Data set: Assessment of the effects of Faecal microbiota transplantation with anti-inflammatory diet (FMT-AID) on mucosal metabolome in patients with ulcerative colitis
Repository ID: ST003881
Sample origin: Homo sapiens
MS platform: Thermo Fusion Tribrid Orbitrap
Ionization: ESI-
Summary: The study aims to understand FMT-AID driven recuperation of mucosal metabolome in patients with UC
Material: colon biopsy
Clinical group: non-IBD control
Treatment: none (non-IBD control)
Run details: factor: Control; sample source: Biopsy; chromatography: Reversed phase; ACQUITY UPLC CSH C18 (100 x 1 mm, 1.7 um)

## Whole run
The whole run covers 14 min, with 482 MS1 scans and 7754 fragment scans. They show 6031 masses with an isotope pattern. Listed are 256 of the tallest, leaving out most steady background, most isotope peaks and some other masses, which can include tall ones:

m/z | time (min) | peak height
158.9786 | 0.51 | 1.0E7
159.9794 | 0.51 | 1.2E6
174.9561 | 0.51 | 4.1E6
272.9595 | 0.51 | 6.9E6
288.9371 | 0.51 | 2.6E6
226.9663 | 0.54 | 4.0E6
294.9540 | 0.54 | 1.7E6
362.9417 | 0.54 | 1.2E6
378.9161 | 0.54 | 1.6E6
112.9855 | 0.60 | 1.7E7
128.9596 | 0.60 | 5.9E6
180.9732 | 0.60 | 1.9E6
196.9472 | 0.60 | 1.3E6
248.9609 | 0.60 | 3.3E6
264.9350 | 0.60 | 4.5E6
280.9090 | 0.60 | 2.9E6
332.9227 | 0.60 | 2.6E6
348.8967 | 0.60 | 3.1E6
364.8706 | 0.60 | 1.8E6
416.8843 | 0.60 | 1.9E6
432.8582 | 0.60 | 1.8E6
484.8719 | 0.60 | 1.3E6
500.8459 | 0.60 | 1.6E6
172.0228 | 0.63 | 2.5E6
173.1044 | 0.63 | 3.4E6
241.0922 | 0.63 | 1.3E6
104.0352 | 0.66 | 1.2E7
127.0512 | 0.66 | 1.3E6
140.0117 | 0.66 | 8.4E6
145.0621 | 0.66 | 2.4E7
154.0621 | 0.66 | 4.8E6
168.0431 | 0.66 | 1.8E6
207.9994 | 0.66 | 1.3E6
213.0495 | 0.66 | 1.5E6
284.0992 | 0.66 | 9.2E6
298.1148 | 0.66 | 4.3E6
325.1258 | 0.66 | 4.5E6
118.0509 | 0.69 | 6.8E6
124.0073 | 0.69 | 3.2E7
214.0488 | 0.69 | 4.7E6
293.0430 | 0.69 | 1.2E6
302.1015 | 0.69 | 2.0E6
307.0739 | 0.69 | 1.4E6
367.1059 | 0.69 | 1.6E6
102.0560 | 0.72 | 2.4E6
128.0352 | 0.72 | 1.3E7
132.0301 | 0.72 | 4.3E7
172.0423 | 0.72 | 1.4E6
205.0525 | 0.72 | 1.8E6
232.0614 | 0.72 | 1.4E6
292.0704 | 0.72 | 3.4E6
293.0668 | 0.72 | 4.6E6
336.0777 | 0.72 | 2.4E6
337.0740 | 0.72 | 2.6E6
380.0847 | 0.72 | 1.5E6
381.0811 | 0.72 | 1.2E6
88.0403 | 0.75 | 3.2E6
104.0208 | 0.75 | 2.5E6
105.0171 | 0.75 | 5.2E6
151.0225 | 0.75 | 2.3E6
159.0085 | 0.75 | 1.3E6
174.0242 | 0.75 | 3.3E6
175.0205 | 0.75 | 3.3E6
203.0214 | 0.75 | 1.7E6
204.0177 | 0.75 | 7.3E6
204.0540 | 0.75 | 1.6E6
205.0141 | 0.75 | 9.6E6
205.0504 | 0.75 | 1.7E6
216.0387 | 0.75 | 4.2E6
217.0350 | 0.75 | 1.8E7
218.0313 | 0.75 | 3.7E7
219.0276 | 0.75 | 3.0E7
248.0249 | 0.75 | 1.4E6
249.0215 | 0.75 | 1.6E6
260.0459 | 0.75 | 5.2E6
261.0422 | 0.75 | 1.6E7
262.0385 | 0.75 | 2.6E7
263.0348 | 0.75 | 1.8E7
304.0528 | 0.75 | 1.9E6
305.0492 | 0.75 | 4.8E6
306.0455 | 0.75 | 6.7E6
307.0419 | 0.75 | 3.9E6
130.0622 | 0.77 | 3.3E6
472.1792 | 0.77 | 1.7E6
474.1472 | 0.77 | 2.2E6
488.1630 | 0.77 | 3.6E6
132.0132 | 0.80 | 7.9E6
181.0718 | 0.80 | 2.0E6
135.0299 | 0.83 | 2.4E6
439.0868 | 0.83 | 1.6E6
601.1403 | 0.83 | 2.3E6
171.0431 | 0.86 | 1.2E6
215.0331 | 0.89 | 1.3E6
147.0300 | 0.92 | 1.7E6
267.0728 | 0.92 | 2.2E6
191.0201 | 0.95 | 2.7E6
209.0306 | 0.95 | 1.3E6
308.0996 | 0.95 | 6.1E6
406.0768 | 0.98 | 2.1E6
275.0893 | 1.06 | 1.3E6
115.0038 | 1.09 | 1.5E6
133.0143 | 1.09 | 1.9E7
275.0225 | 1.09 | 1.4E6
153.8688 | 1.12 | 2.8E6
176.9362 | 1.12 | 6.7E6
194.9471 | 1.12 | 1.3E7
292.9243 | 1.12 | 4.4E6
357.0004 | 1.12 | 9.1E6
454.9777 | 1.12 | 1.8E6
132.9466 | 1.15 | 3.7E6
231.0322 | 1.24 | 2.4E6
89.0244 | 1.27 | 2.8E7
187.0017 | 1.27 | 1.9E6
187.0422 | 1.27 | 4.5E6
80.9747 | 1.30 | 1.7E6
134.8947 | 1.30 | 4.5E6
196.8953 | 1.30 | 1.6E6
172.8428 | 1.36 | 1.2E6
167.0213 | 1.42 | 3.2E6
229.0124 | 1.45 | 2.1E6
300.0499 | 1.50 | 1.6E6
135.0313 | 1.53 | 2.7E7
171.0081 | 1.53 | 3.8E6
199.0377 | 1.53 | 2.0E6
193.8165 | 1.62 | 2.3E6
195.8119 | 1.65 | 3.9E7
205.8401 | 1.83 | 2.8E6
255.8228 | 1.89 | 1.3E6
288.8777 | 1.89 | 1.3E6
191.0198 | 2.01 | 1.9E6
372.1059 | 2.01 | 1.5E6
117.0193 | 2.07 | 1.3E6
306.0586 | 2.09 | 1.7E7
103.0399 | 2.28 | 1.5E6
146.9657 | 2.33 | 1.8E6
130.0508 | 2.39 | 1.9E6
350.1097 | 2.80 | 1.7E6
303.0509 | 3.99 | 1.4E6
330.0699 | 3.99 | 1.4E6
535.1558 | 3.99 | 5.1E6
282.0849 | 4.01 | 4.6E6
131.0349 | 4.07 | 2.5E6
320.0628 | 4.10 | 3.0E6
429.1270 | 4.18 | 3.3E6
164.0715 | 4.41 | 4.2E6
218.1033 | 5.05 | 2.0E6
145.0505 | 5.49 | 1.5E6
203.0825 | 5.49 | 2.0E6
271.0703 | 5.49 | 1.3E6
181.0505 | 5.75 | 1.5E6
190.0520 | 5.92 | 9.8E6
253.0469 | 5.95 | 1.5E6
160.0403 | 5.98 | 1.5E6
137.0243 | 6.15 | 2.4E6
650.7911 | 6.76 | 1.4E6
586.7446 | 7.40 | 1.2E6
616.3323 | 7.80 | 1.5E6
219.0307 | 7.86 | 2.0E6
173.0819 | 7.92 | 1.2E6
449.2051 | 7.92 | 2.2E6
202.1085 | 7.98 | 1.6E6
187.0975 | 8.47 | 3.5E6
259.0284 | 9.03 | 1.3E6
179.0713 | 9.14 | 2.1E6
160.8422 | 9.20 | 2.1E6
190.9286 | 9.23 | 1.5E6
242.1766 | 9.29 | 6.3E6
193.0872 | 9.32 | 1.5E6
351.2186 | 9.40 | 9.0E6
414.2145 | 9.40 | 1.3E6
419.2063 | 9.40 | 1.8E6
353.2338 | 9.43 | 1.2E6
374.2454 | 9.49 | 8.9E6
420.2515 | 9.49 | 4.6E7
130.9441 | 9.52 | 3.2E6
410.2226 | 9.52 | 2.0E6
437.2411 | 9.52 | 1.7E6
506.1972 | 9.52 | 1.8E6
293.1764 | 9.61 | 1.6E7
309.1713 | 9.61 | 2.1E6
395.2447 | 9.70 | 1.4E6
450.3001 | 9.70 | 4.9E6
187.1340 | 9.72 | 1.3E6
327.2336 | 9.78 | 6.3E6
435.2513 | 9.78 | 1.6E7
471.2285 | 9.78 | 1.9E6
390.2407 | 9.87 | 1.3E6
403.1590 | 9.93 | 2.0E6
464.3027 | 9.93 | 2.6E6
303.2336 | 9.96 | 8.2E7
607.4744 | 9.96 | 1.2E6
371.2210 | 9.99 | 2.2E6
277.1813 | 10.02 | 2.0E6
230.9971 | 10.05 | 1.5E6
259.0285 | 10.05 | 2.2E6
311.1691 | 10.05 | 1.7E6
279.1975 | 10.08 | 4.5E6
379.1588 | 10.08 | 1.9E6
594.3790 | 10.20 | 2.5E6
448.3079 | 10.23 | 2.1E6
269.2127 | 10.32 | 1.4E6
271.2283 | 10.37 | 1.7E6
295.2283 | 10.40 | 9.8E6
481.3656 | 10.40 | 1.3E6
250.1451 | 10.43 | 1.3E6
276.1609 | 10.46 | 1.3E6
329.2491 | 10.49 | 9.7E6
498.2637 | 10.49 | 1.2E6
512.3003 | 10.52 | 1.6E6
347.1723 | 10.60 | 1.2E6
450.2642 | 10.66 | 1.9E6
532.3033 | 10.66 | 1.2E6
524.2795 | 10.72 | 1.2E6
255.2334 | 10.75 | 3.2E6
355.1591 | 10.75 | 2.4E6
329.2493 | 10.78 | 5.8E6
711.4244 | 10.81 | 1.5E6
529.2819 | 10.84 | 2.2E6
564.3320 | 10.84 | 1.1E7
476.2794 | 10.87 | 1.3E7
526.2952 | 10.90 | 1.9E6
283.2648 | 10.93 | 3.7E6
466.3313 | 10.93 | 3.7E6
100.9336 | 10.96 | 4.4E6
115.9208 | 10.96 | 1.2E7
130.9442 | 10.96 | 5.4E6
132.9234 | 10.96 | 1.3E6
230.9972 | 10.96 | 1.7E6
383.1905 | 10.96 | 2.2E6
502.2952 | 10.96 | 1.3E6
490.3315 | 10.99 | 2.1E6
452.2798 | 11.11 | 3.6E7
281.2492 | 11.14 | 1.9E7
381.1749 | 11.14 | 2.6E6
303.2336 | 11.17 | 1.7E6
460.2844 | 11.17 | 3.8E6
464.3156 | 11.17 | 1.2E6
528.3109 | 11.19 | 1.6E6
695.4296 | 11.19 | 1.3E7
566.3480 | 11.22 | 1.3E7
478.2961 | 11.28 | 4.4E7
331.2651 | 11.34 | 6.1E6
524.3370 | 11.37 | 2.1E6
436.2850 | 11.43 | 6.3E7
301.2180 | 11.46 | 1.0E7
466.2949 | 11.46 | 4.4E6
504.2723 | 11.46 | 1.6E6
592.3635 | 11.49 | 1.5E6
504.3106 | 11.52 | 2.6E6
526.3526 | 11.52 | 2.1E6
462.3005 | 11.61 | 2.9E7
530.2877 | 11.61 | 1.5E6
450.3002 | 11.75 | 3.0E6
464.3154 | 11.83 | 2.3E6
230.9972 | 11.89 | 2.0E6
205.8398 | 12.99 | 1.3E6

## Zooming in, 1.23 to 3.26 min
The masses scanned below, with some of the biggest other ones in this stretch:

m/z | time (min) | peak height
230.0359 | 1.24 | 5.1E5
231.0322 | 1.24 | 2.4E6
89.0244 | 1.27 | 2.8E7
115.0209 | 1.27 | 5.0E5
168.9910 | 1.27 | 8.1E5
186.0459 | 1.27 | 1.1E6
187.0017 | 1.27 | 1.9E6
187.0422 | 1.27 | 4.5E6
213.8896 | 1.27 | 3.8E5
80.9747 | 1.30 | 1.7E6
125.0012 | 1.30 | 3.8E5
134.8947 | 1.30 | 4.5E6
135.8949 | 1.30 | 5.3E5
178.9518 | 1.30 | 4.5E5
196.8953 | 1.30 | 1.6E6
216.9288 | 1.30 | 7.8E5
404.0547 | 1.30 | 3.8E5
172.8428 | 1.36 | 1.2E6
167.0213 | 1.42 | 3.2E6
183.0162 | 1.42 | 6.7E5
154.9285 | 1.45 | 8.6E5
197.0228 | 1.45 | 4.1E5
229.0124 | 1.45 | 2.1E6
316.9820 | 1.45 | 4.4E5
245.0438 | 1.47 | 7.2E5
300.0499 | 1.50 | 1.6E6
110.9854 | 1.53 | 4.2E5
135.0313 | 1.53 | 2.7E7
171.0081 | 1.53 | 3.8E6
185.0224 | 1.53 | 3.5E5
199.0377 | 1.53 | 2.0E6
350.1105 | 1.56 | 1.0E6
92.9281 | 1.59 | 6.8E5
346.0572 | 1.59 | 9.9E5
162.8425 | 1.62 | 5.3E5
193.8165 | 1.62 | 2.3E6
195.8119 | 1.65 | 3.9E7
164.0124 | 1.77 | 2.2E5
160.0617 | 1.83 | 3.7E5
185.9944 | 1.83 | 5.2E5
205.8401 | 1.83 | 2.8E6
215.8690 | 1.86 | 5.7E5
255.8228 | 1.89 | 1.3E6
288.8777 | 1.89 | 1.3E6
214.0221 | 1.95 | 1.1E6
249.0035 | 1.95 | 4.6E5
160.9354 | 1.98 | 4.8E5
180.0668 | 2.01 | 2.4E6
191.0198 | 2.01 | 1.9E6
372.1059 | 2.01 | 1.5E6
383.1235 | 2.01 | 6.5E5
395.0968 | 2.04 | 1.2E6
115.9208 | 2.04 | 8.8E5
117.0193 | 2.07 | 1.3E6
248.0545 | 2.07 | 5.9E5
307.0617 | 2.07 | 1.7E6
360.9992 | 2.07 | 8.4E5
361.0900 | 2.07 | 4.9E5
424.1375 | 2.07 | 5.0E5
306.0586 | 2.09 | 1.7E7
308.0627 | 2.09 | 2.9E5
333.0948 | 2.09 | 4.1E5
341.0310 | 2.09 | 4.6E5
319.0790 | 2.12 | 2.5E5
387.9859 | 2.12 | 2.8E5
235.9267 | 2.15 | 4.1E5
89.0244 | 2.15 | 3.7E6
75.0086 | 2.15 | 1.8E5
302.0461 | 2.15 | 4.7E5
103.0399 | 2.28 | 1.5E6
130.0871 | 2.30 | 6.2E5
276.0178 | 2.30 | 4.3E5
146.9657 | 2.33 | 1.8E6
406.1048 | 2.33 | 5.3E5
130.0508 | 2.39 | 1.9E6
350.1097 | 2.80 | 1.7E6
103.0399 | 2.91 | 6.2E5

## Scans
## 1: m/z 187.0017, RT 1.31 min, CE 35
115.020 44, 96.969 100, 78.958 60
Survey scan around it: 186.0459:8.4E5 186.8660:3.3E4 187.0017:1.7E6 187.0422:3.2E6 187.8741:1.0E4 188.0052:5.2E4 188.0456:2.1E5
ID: Likely formula C3H9O7P ([M-H]-, ion C3H8O7P-).
Fragment ions: m/z 78.958 O3P- (C3H8O4 lost) | m/z 96.969 H2O4P- (C3H6O3 lost)
Possible structures for C3H9O7P [M-H]- (probability): [(2R)-2,3,3-trihydroxypropyl] dihydrogen phosphate, O=P(O)(O)OCC(O)C(O)O, p=0.32 | 1,2,3-trihydroxypropyl dihydrogen phosphate, O=P(O)(O)OC(O)C(O)CO, p=0.11 | 2,2,3-trihydroxypropyl dihydrogen phosphate, O=P(O)(O)OCC(O)(O)CO, p=0.06 | CC(O)C(O)(O)OP(=O)(O)O (in silico), p=0.03 | none of these, p=0.48

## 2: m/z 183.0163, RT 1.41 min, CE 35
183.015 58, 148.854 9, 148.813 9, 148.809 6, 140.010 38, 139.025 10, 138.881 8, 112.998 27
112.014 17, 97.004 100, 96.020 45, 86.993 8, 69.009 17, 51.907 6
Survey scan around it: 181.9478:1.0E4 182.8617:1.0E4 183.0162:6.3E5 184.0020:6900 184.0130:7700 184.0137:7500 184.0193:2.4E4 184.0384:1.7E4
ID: Likely formula C5H4N4O4 ([M-H]-, ion C5H3N4O4-).
Fragment ions: m/z 69.009 C2HN2O- (C3H2N2O3 lost) | m/z 96.020 C3H2N3O- (C2HNO3 lost) | m/z 97.004 C3HN2O2- (C2H2N2O2 lost) | m/z 112.014 C3H2N3O2- (C2HNO2 lost) | m/z 112.998 C3HN2O3- (C2H2N2O lost) | m/z 139.025 C4H3N4O2- (CO2 lost) | m/z 140.010 C4H2N3O3- (HNCO lost) | m/z 183.015 precursor
Possible structures for C5H4N4O4 [M-H]- (probability): 5-Hydroxyisourate, O=C1N=C(O)C2(O)NC(O)=NC2=N1, p=0.27 | 1,3,6,8-Tetraazaspiro[4.4]nonane-2,4,7,9-tetrone, O=C1NC(=O)C2(N1)NC(=O)NC2=O, p=0.15 | O=C1NC(=O)C23NC(=O)NC2(N1)O3, p=0.07 | 1-hydroxy-7,9-dihydro-3H-purine-2,6,8-trione, O=c1[nH]c2[nH]c(=O)n(O)c(=O)c2[nH]1, p=0.07 | 4-hydroxy-3,9-dihydropurine-2,6,8-trione, O=C1N=C2C(=O)NC(=O)NC2(O)N1, p=0.05 | none of these, p=0.39

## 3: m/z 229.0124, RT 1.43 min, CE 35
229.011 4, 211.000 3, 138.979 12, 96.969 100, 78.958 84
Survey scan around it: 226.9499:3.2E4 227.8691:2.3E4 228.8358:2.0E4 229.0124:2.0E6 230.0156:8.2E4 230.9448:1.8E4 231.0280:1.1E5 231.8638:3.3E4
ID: Composition C5H10O8P-; not identified further.
Fragment ions: m/z 78.958 O3P- (C5H10O5 lost) | m/z 96.969 H2O4P- (C5H8O4 lost) | m/z 138.979 C2H4O5P- (C3H6O3 lost) | m/z 229.011 precursor

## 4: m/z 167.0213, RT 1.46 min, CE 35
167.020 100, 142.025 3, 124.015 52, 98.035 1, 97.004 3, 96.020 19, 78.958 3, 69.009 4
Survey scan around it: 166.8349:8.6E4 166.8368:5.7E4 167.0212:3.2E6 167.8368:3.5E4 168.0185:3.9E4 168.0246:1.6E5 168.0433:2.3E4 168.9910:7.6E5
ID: [M-H]- of Uric acid (C5H4N4O3); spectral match. Oc1nc(O)c2nc(O)[nH]c2n1. Belongs to Organoheterocyclic compounds / Imidazopyrimidines.
Fragment ions: m/z 69.009 C2HN2O- (C3H2N2O2 lost) | m/z 96.020 C3H2N3O- (C2HNO2 lost) | m/z 97.004 C3HN2O2- (C2H2N2O lost) | m/z 124.015 C4H2N3O2- (HNCO lost) | m/z 167.020 precursor

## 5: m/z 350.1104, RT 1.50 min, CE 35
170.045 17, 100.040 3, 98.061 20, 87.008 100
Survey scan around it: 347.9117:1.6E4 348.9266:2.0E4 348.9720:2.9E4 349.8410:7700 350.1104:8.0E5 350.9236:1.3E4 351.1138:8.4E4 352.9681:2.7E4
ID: Likely formula C13H21NO10 ([M-H]-, ion C13H20NO10-). Class: Organooxygen compounds.
Fragment ions: m/z 87.008 C3H3O3- | m/z 98.061 C5H8NO- | m/z 170.045 C7H8NO4- (C6H12O6 lost)
Possible structures for C13H21NO10 [M-H]- (probability): N-Acetyl-9-O-acetylneuraminic acid, CC(=O)NC1C(O)CC(O)(C(=O)O)OC1C(O)C(O)COC(C)=O, p=0.47 | 7-O-Acetyl-N-acetylneuraminic acid, CC(=O)NC1C(O)CC(O)(C(=O)O)OC1C(OC(C)=O)C(O)CO, p=0.10 | CC(=O)NC(C(O)CC(=O)C(=O)O)C(O)C(O)C(O)COC(C)=O, p=0.05 | CC(=O)NC1C(O)CC(O)(C(=O)O)OC1C(O)C(CO)OC(C)=O, p=0.04 | CC(=O)NC1C(OC(C)=O)CC(O)(C(=O)O)OC1C(O)C(O)CO, p=0.03 | none of these, p=0.31

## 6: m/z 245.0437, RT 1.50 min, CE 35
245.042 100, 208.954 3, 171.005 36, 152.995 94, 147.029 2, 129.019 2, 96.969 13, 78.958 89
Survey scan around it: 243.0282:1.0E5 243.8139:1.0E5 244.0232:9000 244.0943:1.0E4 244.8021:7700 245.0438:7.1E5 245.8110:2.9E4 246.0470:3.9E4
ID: Composition C6H14O8P-; not identified further.
Fragment ions: m/z 78.958 O3P- (C6H14O5 lost) | m/z 96.969 H2O4P- (C6H12O4 lost) | m/z 152.995 C3H6O5P- (C3H8O3 lost) | m/z 171.005 C3H8O6P- (C3H6O2 lost) | m/z 245.042 precursor

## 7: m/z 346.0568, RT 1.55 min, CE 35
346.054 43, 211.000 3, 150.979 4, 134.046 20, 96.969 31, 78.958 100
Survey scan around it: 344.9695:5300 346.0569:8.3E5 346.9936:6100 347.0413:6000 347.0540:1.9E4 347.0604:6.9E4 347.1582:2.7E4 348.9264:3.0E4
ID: adenosine 5'-monophosphate, C10H14N5O7P, [M-H]-, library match (level 2). SMILES Nc1ncnc2c1ncn2C1OC(COP(=O)(O)O)C(O)C1O The spectrum does not separate it from 3'-AMP (Nc1ncnc2c1ncn2C1OC(CO)C(OP(=O)(O)O)C1O). Belongs to Purine nucleotides.
Fragment ions: m/z 78.958 O3P- | m/z 96.969 H2O4P- | m/z 134.046 C5H4N5- | m/z 150.979 C3H4O5P- (C7H9N5O2 lost) | m/z 211.000 C5H8O7P- (C5H5N5 lost) | m/z 346.054 precursor

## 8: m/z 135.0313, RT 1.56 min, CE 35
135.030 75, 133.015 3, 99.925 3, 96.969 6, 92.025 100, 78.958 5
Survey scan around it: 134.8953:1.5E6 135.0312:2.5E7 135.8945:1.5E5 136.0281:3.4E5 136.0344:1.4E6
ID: Composition C5H3N4O-; not identified further.
Fragment ions: m/z 92.025 C4H2N3- (HNCO lost) | m/z 135.030 precursor

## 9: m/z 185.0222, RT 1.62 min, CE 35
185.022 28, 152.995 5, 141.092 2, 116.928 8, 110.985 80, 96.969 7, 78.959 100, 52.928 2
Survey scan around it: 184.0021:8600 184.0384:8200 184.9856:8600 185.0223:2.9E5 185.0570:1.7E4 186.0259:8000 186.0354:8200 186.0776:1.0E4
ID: Composition C4H10O6P-; not identified further. Class: Organic phosphoric acids and derivatives.
Fragment ions: m/z 78.959 O3P- (C4H10O3 lost) | m/z 96.969 H2O4P- (C4H8O2 lost) | m/z 110.985 CH4O4P- (C3H6O2 lost) | m/z 152.995 C3H6O5P- (CH4O lost) | m/z 185.022 precursor

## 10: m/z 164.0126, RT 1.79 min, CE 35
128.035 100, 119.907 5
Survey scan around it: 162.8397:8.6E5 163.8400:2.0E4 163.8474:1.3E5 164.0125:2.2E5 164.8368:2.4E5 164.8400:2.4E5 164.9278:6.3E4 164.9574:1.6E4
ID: Composition C5H7ClNO3-; not identified further.
Fragment ions: m/z 128.035 C5H6NO3- (HCl lost)
Possible structures (probability): Pyroglutamic acid, O=C1CCC(C(=O)O)N1 as [M+Cl]-, p=0.28 | 2-amino-5-chloro-5-oxopentanoic acid, NC(CCC(=O)Cl)C(=O)O as [M-H]-, p=0.14 | 4-(carbonochloridoylamino)butanoic acid, O=C(O)CCCNC(=O)Cl as [M-H]-, p=0.06 | 4-Oxoproline, O=C1CNC(C(=O)O)C1 as [M+Cl]-, p=0.03 | none of these, p=0.49

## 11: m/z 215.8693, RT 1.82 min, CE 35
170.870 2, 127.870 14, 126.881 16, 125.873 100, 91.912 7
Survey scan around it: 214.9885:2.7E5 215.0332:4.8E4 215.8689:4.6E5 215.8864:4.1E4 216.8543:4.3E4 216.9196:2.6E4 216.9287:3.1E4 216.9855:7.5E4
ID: Likely inorganic or metal-containing ion.

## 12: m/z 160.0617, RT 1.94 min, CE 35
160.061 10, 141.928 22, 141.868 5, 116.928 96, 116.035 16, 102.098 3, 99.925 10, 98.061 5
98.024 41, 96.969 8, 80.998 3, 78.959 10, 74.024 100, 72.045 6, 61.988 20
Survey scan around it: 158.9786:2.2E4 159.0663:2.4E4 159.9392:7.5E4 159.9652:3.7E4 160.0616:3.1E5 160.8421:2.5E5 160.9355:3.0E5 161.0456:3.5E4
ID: Composition C6H10NO4-; not identified further. Class: Carboxylic acids and derivatives.
Fragment ions: m/z 72.045 C3H6NO- (C3H4O3 lost) | m/z 74.024 C2H4NO2- (C4H6O2 lost) | m/z 98.024 C4H4NO2- (C2H6O2 lost) | m/z 98.061 C5H8NO- (CH2O3 lost) | m/z 116.035 C4H6NO3- (C2H4O lost) | m/z 160.061 precursor

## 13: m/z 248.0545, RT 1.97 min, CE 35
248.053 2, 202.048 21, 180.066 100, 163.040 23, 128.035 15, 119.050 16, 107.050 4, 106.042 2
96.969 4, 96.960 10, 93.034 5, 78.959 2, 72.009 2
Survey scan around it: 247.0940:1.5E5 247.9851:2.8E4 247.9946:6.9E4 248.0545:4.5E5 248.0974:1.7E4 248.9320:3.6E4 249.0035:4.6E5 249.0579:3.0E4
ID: Composition C10H11NNaO5-; not identified further. Another ion of the same compound would help confirm this.
Fragment ions: m/z 93.034 C6H5O- (C4H6NNaO4 lost) | m/z 119.050 C8H7O- (C2H4NNaO4 lost) | m/z 128.035 C5H6NO3- (C5H5NaO2 lost) | m/z 163.040 C9H7O3- (CH4NNaO2 lost) | m/z 180.066 C9H10NO3- (CHNaO2 lost) | m/z 202.048 C9H9NNaO3- (CH2O2 lost) | m/z 248.053 precursor

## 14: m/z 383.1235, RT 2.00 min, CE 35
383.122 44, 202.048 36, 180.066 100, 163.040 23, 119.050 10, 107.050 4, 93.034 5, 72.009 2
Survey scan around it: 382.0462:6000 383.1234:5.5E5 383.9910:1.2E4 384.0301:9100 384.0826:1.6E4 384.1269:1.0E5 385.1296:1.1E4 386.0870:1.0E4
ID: Neutral formula C9H11NO3 ([2M+Na-2H]-); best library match Tyrosine, SMILES NC(Cc1ccc(O)cc1)C(=O)O.
Fragment ions: m/z 72.009 C2H2NO2- | m/z 93.034 C6H5O- | m/z 119.050 C8H7O- | m/z 163.040 C9H7O3- | m/z 180.066 C9H10NO3- | m/z 202.048 C9H9NNaO3- (C9H11NO3 lost) | m/z 383.122 precursor

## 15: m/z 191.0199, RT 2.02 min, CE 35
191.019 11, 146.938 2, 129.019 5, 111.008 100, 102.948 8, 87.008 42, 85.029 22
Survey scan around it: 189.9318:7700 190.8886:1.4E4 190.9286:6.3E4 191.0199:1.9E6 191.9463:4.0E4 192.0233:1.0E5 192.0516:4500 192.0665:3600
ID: [M-H]- of Citric acid (C6H8O7); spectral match. O=C(O)CC(O)(CC(=O)O)C(=O)O. Belongs to Organic acids and derivatives > Carboxylic acids and derivatives.
Fragment ions: m/z 85.029 C4H5O2- (C2H2O5 lost) | m/z 87.008 C3H3O3- (C3H4O4 lost) | m/z 111.008 C5H3O3- (CH4O4 lost) | m/z 129.019 C5H5O4- (CH2O3 lost) | m/z 191.019 precursor

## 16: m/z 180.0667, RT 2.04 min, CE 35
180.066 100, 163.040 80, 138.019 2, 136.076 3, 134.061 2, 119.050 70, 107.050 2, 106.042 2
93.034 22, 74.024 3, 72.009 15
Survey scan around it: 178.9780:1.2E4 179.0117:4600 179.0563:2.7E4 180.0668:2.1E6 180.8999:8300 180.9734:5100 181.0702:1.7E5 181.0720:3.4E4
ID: Appears at about the same time as scan 14, and together they fit one molecule, C9H11NO3, as [2M+Na-2H]- there and [M-H]- here. Tyrosine, C9H11NO3, [M-H]-, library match (level 2). SMILES NC(Cc1ccc(O)cc1)C(=O)O Ambiguous: 3-Hydroxyphenylalanine (NC(Cc1cccc(O)c1)C(=O)O) fits too.
Fragment ions: m/z 72.009 C2H2NO2- (C7H8O lost) | m/z 74.024 C2H4NO2- (C7H6O lost) | m/z 93.034 C6H5O- (C3H5NO2 lost) | m/z 107.050 C7H7O- (C2H3NO2 lost) | m/z 119.050 C8H7O- (CH3NO2 lost) | m/z 134.061 C8H8NO- (CH2O2 lost) | m/z 136.076 C8H10NO- (CO2 lost) | m/z 163.040 C9H7O3- (NH3 lost) | m/z 180.066 precursor

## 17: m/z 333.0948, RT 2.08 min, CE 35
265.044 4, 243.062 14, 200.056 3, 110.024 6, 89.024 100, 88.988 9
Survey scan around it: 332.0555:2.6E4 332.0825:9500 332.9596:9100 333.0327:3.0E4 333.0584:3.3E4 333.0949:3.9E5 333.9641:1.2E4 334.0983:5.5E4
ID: Ion formula probably C12H17N2O9-.
Fragment ions: m/z 88.988 C2HO4- | m/z 89.024 C3H5O3- | m/z 110.024 C5H4NO2- | m/z 243.062 C9H11N2O6- (C3H6O3 lost)

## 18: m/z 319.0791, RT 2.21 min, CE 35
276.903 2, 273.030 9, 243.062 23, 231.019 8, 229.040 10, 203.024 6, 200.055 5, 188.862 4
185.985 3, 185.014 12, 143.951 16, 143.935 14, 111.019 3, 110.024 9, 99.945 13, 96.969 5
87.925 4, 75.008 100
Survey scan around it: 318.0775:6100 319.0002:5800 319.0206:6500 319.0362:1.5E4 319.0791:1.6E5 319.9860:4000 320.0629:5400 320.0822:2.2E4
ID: Candidate ion formulas, none certain: C11H15N2O9-, score 0.30.

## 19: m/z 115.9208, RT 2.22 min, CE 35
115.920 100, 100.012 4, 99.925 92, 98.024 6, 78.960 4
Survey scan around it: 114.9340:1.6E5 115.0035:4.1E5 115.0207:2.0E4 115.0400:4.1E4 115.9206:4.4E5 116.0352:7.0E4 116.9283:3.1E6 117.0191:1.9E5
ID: Likely inorganic or metal-containing ion.

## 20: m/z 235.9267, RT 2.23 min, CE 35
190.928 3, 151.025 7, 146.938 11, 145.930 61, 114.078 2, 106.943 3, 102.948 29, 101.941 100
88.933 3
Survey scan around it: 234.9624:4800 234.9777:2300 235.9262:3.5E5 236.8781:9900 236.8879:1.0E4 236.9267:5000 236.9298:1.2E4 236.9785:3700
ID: Likely inorganic or metal-containing ion.

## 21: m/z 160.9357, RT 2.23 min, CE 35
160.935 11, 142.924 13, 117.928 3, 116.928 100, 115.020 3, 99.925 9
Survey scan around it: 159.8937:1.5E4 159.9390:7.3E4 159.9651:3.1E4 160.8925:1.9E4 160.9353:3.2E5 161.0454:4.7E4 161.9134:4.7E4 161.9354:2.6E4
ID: Likely inorganic or metal-containing ion.

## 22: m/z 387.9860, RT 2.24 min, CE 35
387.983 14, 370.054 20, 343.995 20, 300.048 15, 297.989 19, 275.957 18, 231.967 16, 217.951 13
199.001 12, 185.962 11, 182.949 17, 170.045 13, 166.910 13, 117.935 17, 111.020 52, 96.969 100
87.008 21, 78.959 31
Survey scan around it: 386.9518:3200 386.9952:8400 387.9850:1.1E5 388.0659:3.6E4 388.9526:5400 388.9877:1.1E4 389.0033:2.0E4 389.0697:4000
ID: Likely inorganic or metal-containing ion.

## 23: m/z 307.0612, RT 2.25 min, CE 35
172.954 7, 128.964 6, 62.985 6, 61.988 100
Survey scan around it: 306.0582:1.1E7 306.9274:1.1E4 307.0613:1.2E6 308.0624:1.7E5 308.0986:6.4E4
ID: Likely inorganic or metal-containing ion. A better scan would help confirm this.

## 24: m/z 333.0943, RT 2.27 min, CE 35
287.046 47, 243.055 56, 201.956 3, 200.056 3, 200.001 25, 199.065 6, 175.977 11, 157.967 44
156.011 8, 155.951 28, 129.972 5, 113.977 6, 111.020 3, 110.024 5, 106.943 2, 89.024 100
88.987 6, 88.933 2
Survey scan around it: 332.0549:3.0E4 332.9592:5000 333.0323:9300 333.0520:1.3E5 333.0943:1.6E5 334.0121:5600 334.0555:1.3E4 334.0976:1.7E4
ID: Composition C12H17N2O9-; not identified further. A better scan would help confirm this. Much of the strong signal is not assigned to this ion.

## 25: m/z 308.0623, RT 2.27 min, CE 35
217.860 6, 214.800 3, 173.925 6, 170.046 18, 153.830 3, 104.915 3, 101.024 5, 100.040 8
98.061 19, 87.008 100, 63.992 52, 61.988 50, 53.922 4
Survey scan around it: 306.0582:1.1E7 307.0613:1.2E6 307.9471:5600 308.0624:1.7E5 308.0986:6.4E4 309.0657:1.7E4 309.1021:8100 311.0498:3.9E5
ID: No annotation.

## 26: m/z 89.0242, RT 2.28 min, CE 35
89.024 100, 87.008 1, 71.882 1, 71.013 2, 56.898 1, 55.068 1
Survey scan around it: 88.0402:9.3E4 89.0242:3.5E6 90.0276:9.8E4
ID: Likely formula C3H6O3 ([M-H]-, ion C3H5O3-).

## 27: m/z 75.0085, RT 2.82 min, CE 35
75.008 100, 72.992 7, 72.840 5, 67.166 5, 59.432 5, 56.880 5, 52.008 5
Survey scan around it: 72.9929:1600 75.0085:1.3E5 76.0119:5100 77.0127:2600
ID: Likely formula C2H4O3 ([M-H]-, ion C2H3O3-).

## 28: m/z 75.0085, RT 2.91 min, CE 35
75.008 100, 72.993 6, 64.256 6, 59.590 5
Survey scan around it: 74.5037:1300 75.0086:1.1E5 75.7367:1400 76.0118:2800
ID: Composition C2H3O3-; not identified further. A better scan would help confirm this.

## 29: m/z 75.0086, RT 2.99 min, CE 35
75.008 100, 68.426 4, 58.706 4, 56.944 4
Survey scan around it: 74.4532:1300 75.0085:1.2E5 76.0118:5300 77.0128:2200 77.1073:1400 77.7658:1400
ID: Ion formula probably C2H3O3-. A better scan would help confirm this.

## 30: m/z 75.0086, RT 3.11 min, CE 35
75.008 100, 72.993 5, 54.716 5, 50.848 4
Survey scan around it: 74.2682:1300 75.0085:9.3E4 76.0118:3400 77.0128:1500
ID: Composition C2H3O3-; not identified further. A better scan would help confirm this.

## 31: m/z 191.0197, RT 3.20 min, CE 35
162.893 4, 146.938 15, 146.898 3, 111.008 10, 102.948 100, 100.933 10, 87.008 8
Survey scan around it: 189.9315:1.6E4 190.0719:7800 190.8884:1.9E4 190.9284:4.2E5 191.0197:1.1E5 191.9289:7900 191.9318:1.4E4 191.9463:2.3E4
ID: Composition C6H7O7-; not identified further. Much of the strong signal is not assigned to this ion. The spectrum may be mixed.

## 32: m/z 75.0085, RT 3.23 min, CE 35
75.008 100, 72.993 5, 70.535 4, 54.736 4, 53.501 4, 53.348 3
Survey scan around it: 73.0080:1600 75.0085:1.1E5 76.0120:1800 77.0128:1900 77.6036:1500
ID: Composition C2H3O3-; not identified further. A better scan would help confirm this.

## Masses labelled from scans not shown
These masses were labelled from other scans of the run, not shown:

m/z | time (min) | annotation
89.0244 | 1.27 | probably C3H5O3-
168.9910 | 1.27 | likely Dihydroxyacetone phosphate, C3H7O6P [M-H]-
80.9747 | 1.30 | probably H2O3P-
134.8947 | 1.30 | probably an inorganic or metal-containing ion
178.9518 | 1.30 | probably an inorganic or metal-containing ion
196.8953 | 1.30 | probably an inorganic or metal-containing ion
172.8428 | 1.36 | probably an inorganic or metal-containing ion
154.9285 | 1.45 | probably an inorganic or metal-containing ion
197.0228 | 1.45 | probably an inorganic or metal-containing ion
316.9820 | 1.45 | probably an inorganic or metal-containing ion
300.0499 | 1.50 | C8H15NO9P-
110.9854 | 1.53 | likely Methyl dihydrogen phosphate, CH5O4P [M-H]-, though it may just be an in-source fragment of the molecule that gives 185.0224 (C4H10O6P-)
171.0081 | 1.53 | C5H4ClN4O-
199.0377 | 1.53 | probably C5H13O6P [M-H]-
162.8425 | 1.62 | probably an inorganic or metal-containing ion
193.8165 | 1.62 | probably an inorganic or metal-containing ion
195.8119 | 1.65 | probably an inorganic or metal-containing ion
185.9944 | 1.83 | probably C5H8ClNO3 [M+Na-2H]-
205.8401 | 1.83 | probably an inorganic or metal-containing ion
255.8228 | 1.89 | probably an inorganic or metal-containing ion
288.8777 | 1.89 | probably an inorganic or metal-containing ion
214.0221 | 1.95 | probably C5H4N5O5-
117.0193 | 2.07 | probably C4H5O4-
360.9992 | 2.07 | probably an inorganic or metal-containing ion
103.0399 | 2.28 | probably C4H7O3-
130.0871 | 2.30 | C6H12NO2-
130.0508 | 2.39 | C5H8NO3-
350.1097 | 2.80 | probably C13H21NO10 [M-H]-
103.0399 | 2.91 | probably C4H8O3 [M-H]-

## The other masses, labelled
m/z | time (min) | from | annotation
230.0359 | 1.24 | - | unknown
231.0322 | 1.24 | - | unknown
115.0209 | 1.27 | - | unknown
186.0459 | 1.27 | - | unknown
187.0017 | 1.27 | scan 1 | probably C3H9O7P [M-H]-
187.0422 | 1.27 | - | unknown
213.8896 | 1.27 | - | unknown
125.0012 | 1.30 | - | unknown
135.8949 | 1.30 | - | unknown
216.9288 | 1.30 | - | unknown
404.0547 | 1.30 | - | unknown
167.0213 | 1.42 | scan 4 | putatively Uric acid, C5H4N4O3 [M-H]-
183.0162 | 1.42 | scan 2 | probably C5H4N4O4 [M-H]-
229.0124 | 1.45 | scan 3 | C5H10O8P-
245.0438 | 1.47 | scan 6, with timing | probably [M+HCOO]- of the molecule that gives 199.0377 (C5H13O6P)
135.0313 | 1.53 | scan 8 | C5H3N4O-
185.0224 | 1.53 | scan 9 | C4H10O6P-
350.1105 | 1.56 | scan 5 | probably C13H21NO10 [M-H]-
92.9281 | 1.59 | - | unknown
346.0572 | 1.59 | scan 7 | putatively adenosine 5'-monophosphate or an isomer, C10H14N5O7P [M-H]-
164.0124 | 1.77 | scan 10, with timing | probably [M-H]- of the molecule that gives 185.9944 (C5H8ClNO3)
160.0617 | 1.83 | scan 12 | C6H10NO4-
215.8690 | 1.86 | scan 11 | probably an inorganic or metal-containing ion
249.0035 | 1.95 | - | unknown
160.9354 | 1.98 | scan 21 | probably an inorganic or metal-containing ion
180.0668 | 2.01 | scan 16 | putatively Tyrosine or an isomer, C9H11NO3 [M-H]-
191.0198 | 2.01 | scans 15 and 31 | putatively Citric acid, C6H8O7 [M-H]-
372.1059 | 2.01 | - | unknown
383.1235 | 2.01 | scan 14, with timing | probably [2M+Na-2H]- of the molecule that gives 180.0668 (putatively Tyrosine or an isomer)
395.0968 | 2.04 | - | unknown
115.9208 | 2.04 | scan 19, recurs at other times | probably an inorganic or metal-containing ion (perhaps background, or a peak's tail)
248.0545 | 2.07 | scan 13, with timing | probably [M-H+HCOONa]- of the molecule that gives 180.0668 (putatively Tyrosine or an isomer)
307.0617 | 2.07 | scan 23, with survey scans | probably an isotope peak of 306.0586
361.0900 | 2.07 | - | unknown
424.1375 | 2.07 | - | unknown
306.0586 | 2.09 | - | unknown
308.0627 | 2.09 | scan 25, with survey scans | probably an isotope peak of 306.0586
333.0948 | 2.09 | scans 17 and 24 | tentatively C12H17N2O9-
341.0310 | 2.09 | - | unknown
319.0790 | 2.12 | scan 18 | unknown
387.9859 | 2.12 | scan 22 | probably an inorganic or metal-containing ion
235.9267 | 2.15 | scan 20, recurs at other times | probably an inorganic or metal-containing ion (perhaps background, or a peak's tail)
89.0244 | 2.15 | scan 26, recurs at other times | probably C3H6O3 [M-H]- (perhaps background, or a peak's tail)
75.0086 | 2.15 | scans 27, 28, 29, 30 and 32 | probably C2H4O3 [M-H]-
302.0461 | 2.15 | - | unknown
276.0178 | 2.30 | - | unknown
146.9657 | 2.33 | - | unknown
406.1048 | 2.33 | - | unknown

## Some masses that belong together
- At 1.53 min, 2 masses probably come from one molecule, C5H13O6P: 199.0377 [M-H]- and 245.0438 [M+HCOO]-.
- At 1.83 min, 2 masses probably come from one molecule, C5H8ClNO3: 185.9944 [M+Na-2H]- and 164.0124 [M-H]-.
- At 2.01 min, 3 masses probably come from one molecule, putatively Tyrosine or an isomer (C9H11NO3): 180.0668 [M-H]-, 248.0545 [M-H+HCOONa]- and 383.1235 [2M+Na-2H]-.